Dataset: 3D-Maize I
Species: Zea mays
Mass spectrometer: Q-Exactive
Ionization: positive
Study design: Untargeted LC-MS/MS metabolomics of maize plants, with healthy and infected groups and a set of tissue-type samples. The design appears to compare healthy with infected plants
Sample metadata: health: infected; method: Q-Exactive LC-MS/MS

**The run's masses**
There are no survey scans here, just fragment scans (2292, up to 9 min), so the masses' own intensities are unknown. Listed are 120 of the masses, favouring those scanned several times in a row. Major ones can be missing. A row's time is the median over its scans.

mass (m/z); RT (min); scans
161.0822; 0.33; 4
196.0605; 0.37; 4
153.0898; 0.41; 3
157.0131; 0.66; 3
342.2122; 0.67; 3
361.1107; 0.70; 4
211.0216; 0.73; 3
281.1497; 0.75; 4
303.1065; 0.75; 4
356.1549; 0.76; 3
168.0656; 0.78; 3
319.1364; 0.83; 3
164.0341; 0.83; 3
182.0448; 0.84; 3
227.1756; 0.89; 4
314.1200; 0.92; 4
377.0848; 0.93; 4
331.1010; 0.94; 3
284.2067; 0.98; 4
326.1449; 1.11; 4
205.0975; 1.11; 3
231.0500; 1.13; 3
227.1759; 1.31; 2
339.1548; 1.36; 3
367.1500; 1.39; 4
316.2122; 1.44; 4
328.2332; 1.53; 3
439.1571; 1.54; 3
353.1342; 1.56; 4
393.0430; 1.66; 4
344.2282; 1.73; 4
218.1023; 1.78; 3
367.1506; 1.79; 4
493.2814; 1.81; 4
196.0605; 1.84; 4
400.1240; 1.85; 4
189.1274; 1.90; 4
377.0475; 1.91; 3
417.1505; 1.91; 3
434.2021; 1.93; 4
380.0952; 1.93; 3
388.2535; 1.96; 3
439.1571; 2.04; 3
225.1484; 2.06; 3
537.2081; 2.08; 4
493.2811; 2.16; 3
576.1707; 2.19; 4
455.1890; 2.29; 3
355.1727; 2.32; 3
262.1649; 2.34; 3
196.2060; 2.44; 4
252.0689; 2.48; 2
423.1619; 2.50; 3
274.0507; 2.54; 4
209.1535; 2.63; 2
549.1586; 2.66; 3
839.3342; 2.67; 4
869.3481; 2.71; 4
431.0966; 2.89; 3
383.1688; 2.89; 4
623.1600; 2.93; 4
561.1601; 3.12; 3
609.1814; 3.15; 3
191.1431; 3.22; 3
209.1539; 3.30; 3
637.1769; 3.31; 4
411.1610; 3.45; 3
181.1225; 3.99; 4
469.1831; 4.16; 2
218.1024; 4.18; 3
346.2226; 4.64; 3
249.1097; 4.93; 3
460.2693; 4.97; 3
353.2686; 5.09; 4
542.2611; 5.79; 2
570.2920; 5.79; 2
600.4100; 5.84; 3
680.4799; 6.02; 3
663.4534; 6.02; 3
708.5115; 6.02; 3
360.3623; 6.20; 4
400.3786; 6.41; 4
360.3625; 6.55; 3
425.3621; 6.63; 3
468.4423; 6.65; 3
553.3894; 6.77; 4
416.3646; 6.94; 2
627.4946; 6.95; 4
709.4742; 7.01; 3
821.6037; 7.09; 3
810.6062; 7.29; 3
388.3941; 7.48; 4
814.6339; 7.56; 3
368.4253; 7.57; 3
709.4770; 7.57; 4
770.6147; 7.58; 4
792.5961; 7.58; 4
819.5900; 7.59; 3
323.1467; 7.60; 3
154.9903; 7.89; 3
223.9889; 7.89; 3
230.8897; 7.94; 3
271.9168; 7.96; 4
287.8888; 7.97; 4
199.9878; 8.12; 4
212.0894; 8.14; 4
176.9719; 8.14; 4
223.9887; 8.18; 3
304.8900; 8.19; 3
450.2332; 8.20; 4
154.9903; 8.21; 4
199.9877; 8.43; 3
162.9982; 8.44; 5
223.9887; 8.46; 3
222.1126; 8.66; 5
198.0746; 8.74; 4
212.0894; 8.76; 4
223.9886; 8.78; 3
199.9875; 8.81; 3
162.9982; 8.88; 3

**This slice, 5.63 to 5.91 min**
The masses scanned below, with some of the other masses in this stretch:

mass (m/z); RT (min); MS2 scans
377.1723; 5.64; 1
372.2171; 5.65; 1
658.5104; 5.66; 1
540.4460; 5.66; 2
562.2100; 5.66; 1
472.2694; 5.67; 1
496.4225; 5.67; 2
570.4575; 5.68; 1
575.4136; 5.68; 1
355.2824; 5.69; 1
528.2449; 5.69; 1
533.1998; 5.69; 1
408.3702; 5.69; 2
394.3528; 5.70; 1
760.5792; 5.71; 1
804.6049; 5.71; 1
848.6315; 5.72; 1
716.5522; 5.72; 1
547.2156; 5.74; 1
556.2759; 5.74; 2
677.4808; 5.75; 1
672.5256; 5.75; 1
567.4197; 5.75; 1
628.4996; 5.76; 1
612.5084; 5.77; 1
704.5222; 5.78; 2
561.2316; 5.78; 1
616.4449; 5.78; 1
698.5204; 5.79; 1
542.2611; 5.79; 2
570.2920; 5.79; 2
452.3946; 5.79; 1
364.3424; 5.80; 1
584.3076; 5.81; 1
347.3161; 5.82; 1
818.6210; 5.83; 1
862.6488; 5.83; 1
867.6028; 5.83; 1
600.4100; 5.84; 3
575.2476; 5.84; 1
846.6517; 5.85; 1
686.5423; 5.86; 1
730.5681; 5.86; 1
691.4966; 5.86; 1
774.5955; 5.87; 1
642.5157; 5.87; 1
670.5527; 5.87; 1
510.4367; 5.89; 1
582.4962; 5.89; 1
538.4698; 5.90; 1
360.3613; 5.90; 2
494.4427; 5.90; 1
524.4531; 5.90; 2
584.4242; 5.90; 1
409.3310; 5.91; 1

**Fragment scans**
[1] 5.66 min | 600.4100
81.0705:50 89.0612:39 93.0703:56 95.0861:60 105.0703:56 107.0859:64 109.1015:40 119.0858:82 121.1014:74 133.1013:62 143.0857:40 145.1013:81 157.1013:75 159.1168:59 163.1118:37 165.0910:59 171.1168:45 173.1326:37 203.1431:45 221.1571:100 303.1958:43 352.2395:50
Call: Ion formula probably C40H55O4+. What was isolated is the M+1 isotope of that ion.

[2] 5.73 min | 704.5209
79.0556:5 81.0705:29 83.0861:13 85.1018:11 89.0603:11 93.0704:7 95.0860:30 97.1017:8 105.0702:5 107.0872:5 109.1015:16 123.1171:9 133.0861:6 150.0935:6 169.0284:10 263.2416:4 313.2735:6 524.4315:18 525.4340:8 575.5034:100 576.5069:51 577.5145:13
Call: C38H75NO8P+; most likely C38H71O8P as [M+NH4]+. No structure assigned. Likely class: Glycerophospholipids.

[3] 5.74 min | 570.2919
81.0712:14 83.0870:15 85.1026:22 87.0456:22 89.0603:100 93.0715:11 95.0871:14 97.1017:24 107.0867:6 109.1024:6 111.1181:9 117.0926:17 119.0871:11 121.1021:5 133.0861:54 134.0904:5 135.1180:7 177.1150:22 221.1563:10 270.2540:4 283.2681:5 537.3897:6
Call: Ion formula probably C28H44NO11+.

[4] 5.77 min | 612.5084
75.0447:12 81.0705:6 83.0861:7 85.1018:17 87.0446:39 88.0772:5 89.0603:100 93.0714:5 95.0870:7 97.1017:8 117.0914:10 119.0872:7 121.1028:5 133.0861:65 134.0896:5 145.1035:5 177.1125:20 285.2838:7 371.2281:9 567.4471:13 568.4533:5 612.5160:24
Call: [M+NH4]+ of C32H66O9; a weak lead is CCCCCCCCCCCCCCCCOCCOCCOCCOCCOCCOCCOCCOCCO or something close to it. Likely class: Organooxygen compounds.

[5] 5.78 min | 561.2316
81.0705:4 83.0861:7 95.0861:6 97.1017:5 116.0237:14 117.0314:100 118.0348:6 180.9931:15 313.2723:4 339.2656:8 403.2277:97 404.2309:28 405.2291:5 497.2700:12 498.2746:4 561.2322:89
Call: C28H42NaO6S2+; most likely C28H42O6S2 as [M+Na]+. No structure assigned.
Candidates for C28H42O6S2 [M+Na]+, with the chance of each: CCCCCCCCCCCCCCCC(S(=O)(=O)Oc1ccccc1)S(=O)(=O)Oc1ccccc1 (in silico): 0.18 | not listed: 0.82

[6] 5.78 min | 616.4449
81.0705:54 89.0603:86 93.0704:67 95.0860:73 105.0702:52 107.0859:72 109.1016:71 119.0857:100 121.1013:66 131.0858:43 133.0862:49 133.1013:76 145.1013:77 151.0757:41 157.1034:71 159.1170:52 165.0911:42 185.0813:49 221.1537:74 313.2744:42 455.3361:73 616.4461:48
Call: Small ions: 145.1013 C11H13+, 133.1013 C10H13+, 119.0857 C9H11+, 95.0860 C7H11+, 89.0603 C4H9O2+. Ranked ion formulas (unconfirmed): C33H62NO9+ 0.17. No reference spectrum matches.

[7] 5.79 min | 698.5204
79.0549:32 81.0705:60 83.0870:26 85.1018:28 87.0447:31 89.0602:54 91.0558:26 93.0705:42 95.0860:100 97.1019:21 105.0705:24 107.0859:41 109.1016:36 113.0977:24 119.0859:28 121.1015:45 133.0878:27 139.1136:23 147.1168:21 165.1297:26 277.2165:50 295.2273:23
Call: Ion formula probably C39H72NO9+.

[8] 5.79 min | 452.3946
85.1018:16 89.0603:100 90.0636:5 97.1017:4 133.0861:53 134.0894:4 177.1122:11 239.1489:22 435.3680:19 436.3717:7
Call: Precursor loses NH3 to 435.3680. [M+NH4]+ of C24H50O6; a weak lead is CCCCCCCCCCCCCCOCCOCCOCCOCCOCCO or something close to it. Likely class: Organooxygen compounds.

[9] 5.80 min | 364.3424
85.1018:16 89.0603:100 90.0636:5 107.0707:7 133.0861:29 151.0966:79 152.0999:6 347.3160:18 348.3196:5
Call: Precursor loses NH3 to 347.3160. [M+NH4]+ of C20H42O4; a weak lead is 2-[2-(2-tetradecoxyethoxy)ethoxy]ethanol, CCCCCCCCCCCCCCOCCOCCOCCO or something close to it. Likely class: Organooxygen compounds.

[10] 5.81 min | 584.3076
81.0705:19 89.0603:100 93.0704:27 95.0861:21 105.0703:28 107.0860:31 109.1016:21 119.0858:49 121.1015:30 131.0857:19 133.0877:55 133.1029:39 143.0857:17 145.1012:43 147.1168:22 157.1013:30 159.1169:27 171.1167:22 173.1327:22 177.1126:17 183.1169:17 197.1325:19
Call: Small ions: 157.1013 C12H13+, 145.1012 C11H13+, 119.0858 C9H11+, 107.0860 C8H11+, 89.0603 C4H9O2+. Formula: undetermined. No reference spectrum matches.

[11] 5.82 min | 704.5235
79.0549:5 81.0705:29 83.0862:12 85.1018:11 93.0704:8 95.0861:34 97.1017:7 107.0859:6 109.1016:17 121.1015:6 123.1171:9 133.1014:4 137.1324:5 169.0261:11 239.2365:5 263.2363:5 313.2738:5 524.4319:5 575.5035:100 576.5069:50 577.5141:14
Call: C38H75NO8P+; most likely C38H71O8P as [M+NH4]+. No structure assigned. Likely class: Glycerophospholipids.

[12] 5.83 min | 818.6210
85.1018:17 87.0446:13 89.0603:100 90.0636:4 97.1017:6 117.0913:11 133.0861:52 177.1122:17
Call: [M+NH4]+ of C41H84O14; a weak lead is CCCCCCCCCCCCCCCOCCOCCOCCOCCOCCOCCOCCOCCOCCOCCOCCOCCOCCO or something close to it.

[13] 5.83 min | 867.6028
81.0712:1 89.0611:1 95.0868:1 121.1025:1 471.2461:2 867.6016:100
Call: Ion formula C43H88NaO15+; adduct and structure open. This ion alone may not settle the call.

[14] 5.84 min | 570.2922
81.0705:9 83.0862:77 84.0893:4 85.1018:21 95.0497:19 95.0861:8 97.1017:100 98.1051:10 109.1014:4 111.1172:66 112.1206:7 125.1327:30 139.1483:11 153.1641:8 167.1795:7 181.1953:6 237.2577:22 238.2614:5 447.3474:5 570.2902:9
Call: Small ions: 125.1327 C9H17+, 111.1172 C8H15+, 97.1017 C7H13+, 85.1018 C6H13+, 83.0862 C6H11+. Ranked ion formulas (unconfirmed): C28H44NO11+ 0.58. The first would be C28H40O11 as [M+NH4]+. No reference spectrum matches.

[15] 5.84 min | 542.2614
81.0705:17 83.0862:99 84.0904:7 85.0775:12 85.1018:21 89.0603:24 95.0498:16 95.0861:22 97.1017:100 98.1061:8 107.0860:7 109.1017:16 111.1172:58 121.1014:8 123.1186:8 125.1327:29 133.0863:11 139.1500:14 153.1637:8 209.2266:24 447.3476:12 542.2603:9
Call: Small ions: 125.1327 C9H17+, 111.1172 C8H15+, 97.1017 C7H13+, 89.0603 C4H9O2+, 83.0862 C6H11+. Ranked ion formulas (unconfirmed): C26H40NO11+ 0.25. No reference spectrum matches.

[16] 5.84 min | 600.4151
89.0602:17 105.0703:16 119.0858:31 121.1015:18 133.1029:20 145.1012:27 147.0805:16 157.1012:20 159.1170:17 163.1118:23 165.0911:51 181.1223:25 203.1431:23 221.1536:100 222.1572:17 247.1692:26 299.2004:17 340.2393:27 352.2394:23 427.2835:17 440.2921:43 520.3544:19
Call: Small ions: 157.1012 C12H13+, 145.1012 C11H13+, 121.1015 C9H13+, 119.0858 C9H11+, 89.0602 C4H9O2+. Formula: undetermined. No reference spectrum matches.

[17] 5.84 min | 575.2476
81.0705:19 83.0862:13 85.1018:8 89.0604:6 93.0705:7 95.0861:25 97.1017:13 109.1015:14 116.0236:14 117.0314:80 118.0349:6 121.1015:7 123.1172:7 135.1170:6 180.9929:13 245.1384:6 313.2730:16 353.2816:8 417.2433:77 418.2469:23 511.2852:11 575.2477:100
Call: Small ions: 109.1015 C8H13+, 97.1017 C7H13+, 95.0861 C7H11+, 83.0862 C6H11+, 81.0705 C6H9+. Formula: undetermined. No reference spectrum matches.

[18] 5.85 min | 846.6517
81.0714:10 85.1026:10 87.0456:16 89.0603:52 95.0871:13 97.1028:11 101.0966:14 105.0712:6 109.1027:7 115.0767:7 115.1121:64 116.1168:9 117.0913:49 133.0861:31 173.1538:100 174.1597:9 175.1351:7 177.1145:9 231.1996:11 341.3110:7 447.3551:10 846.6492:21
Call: C43H92NO14+; most likely C43H88O14 as [M+NH4]+. No structure assigned. Likely class: Organooxygen compounds.
Candidates for C43H88O14 [M+NH4]+, with the chance of each: CCCCOC(C)COC(C)COC(C)COC(C)COC(C)COC(C)COC(C)COC(C)COC(C)COC(C)COC(C)COC(C)COC(C)CO: 0.05 | CCCCOCC(C)OCC(C)OCC(C)OCC(C)OCC(C)OCC(C)OCC(C)OCC(C)OCC(C)OCC(C)OCC(C)OCC(C)OCC(C)O (in silico): 0.04 | CCCCOCCCOCCCOCCCOCCCOCCCOCCCOCCCOCCCOCCCOCCCOCCCOCCCOCCCO: 0.03 | not listed: 0.88

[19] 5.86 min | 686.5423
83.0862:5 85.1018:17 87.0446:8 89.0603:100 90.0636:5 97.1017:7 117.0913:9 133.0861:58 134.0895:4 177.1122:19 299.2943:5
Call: [M+NH4]+ of C35H72O11; a weak lead is CCCCCCCCCCCCCCCOCCOCCOCCOCCOCCOCCOCCOCCOCCOCCO or something close to it.
Candidates for C35H72O11 [M+NH4]+, with the chance of each: CCCCCCCCCCCCCCCOCCOCCOCCOCCOCCOCCOCCOCCOCCOCCO: 0.40 | not listed: 0.60

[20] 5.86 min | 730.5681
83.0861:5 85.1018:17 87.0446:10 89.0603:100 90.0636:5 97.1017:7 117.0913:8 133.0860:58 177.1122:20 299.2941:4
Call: [M+NH4]+ of C37H76O12; a weak lead is CCCCCCCCCCCCCCCOCCOCCOCCOCCOCCOCCOCCOCCOCCOCCOCCO or something close to it. Likely class: Organooxygen compounds.
Candidates for C37H76O12 [M+NH4]+, with the chance of each: CCCCCCCCCCCCCCCOCCOCCOCCOCCOCCOCCOCCOCCOCCOCCOCCO: 0.41 | not listed: 0.59

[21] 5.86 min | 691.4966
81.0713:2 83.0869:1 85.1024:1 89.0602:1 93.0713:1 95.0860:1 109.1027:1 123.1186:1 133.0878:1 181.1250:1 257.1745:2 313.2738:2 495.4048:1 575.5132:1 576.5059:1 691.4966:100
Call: Appears at about the same time as scan 19, and together they fit one molecule, C35H72O11, as [M+NH4]+ there and [M+Na]+ here. That would make the ion C35H72NaO11+.

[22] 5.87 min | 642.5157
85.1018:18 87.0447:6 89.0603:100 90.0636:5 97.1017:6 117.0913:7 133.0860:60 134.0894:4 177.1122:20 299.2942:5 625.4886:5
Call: [M+NH4]+ of C33H68O10; a weak lead is CCCCCCCCCCCCCCCOCCOCCOCCOCCOCCOCCOCCOCCOCCO or something close to it. Likely class: Organooxygen compounds.

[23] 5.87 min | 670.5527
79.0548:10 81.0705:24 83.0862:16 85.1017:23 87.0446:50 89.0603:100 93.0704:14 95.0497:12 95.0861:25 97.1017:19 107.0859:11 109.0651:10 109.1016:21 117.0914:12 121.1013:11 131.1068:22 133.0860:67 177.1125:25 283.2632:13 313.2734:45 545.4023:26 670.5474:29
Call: Small ions: 95.0861 C7H11+, 89.0603 C4H9O2+, 87.0446 C4H7O2+, 85.1017 C6H13+, 81.0705 C6H9+. Formula: undetermined. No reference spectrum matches.

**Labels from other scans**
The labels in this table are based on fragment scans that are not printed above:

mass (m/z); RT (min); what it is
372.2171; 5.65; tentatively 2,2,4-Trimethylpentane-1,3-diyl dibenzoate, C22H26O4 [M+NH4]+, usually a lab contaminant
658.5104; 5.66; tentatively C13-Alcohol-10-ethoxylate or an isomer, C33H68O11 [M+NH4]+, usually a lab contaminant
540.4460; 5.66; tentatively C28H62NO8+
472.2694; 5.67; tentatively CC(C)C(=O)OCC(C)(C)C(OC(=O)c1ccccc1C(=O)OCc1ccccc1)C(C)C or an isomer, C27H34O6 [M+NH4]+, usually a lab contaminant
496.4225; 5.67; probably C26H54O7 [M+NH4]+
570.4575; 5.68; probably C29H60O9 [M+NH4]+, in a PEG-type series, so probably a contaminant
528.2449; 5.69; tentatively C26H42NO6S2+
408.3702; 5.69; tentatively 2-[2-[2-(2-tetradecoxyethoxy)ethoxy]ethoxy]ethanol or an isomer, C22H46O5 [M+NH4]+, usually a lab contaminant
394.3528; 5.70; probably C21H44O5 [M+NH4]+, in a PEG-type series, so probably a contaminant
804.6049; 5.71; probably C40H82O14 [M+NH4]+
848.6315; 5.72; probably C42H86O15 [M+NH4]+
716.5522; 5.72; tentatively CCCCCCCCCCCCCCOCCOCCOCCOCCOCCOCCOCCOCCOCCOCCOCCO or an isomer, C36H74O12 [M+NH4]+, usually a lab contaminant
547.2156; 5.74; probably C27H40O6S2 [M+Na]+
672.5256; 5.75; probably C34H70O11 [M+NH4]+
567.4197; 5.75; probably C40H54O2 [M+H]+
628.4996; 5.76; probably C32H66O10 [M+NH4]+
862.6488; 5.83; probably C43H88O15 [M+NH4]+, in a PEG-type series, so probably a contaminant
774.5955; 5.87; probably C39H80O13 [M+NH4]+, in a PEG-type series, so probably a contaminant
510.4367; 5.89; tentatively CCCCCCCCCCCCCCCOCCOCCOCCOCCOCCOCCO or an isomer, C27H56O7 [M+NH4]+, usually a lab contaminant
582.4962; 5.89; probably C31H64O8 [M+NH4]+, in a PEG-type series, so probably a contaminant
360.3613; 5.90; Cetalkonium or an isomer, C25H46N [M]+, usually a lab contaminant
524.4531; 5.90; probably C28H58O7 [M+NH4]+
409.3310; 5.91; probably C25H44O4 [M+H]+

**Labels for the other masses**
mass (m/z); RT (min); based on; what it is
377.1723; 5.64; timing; probably [M+Na]+ of the molecule that gives 372.2171 (tentatively 2,2,4-Trimethylpentane-1,3-diyl dibenzoate), usually a lab contaminant
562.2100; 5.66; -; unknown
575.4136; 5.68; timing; probably [M+Na]+ of the molecule that gives 570.4575 (C29H60O9), in a PEG-type series, so probably a contaminant
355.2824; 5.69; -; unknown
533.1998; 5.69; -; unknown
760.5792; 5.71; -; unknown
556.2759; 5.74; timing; probably [M+NH4]+ of the molecule that gives 561.2316 (C28H42O6S2)
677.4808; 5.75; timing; probably [M+Na]+ of the molecule that gives 672.5256 (C34H70O11)
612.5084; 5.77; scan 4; tentatively CCCCCCCCCCCCCCCCOCCOCCOCCOCCOCCOCCOCCOCCO or an isomer, C32H66O9 [M+NH4]+, usually a lab contaminant
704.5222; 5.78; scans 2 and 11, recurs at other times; probably C38H71O8P [M+NH4]+ (perhaps background, or a peak's tail)
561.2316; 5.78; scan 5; probably C28H42O6S2 [M+Na]+
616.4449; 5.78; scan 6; unknown
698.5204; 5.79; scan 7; tentatively C39H72NO9+
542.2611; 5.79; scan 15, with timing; probably [M+NH4]+ of the molecule that gives 547.2156 (C27H40O6S2)
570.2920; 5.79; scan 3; tentatively C28H44NO11+
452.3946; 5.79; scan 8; tentatively CCCCCCCCCCCCCCOCCOCCOCCOCCOCCO or an isomer, C24H50O6 [M+NH4]+, usually a lab contaminant
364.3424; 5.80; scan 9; tentatively 2-[2-(2-tetradecoxyethoxy)ethoxy]ethanol or an isomer, C20H42O4 [M+NH4]+, usually a lab contaminant
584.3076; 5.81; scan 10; unknown
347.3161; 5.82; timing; probably [M+H]+ of the molecule that gives 364.3424 (tentatively 2-[2-(2-tetradecoxyethoxy)ethoxy]ethanol or an isomer), usually a lab contaminant
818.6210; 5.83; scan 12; tentatively CCCCCCCCCCCCCCCOCCOCCOCCOCCOCCOCCOCCOCCOCCOCCOCCOCCOCCO or an isomer, C41H84O14 [M+NH4]+, usually a lab contaminant
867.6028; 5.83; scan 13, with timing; probably [M+Na]+ of the molecule that gives 862.6488 (C43H88O15), in a PEG-type series, so probably a contaminant
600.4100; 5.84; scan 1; perhaps an isotope peak of C40H55O4+
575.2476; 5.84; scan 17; unknown
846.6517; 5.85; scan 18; probably C43H88O14 [M+NH4]+
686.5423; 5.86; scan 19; tentatively CCCCCCCCCCCCCCCOCCOCCOCCOCCOCCOCCOCCOCCOCCOCCO or an isomer, C35H72O11 [M+NH4]+, usually a lab contaminant
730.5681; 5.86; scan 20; tentatively CCCCCCCCCCCCCCCOCCOCCOCCOCCOCCOCCOCCOCCOCCOCCOCCO or an isomer, C37H76O12 [M+NH4]+, usually a lab contaminant
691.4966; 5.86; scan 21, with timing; probably [M+Na]+ of the molecule that gives 686.5423 (C35H72O11), usually a lab contaminant
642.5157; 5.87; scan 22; tentatively CCCCCCCCCCCCCCCOCCOCCOCCOCCOCCOCCOCCOCCOCCO or an isomer, C33H68O10 [M+NH4]+, usually a lab contaminant
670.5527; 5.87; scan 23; unknown
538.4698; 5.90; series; likely a PEG-type polymer or detergent, one of a series with steps of C2H4O
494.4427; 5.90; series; likely a PEG-type polymer or detergent, one of a series with steps of C2H4O
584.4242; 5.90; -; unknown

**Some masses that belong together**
- At 5.65 min, 2 masses probably come from one molecule, tentatively 2,2,4-Trimethylpentane-1,3-diyl dibenzoate (C22H26O4), usually a lab contaminant: 372.2171 [M+NH4]+ and 377.1723 [M+Na]+.
- At 5.68 min, 2 masses probably come from one molecule, C29H60O9, in a PEG-type series, so probably a contaminant: 570.4575 [M+NH4]+ and 575.4136 [M+Na]+.
- At 5.74 min, 2 masses probably come from one molecule, C27H40O6S2: 547.2156 [M+Na]+ and 542.2611 [M+NH4]+.
- At 5.75 min, 2 masses probably come from one molecule, C34H70O11: 672.5256 [M+NH4]+ and 677.4808 [M+Na]+.
- At 5.78 min, 2 masses probably come from one molecule, C28H42O6S2: 561.2316 [M+Na]+ and 556.2759 [M+NH4]+.
- At 5.80 min, 2 masses probably come from one molecule, tentatively 2-[2-(2-tetradecoxyethoxy)ethoxy]ethanol or an isomer (C20H42O4), usually a lab contaminant: 364.3424 [M+NH4]+ and 347.3161 [M+H]+.
- At 5.83 min, 2 masses probably come from one molecule, C43H88O15, in a PEG-type series, so probably a contaminant: 862.6488 [M+NH4]+ and 867.6028 [M+Na]+.
- At 5.86 min, 2 masses probably come from one molecule, tentatively CCCCCCCCCCCCCCCOCCOCCOCCOCCOCCOCCOCCOCCOCCOCCO or an isomer (C35H72O11), usually a lab contaminant: 686.5423 [M+NH4]+ and 691.4966 [M+Na]+.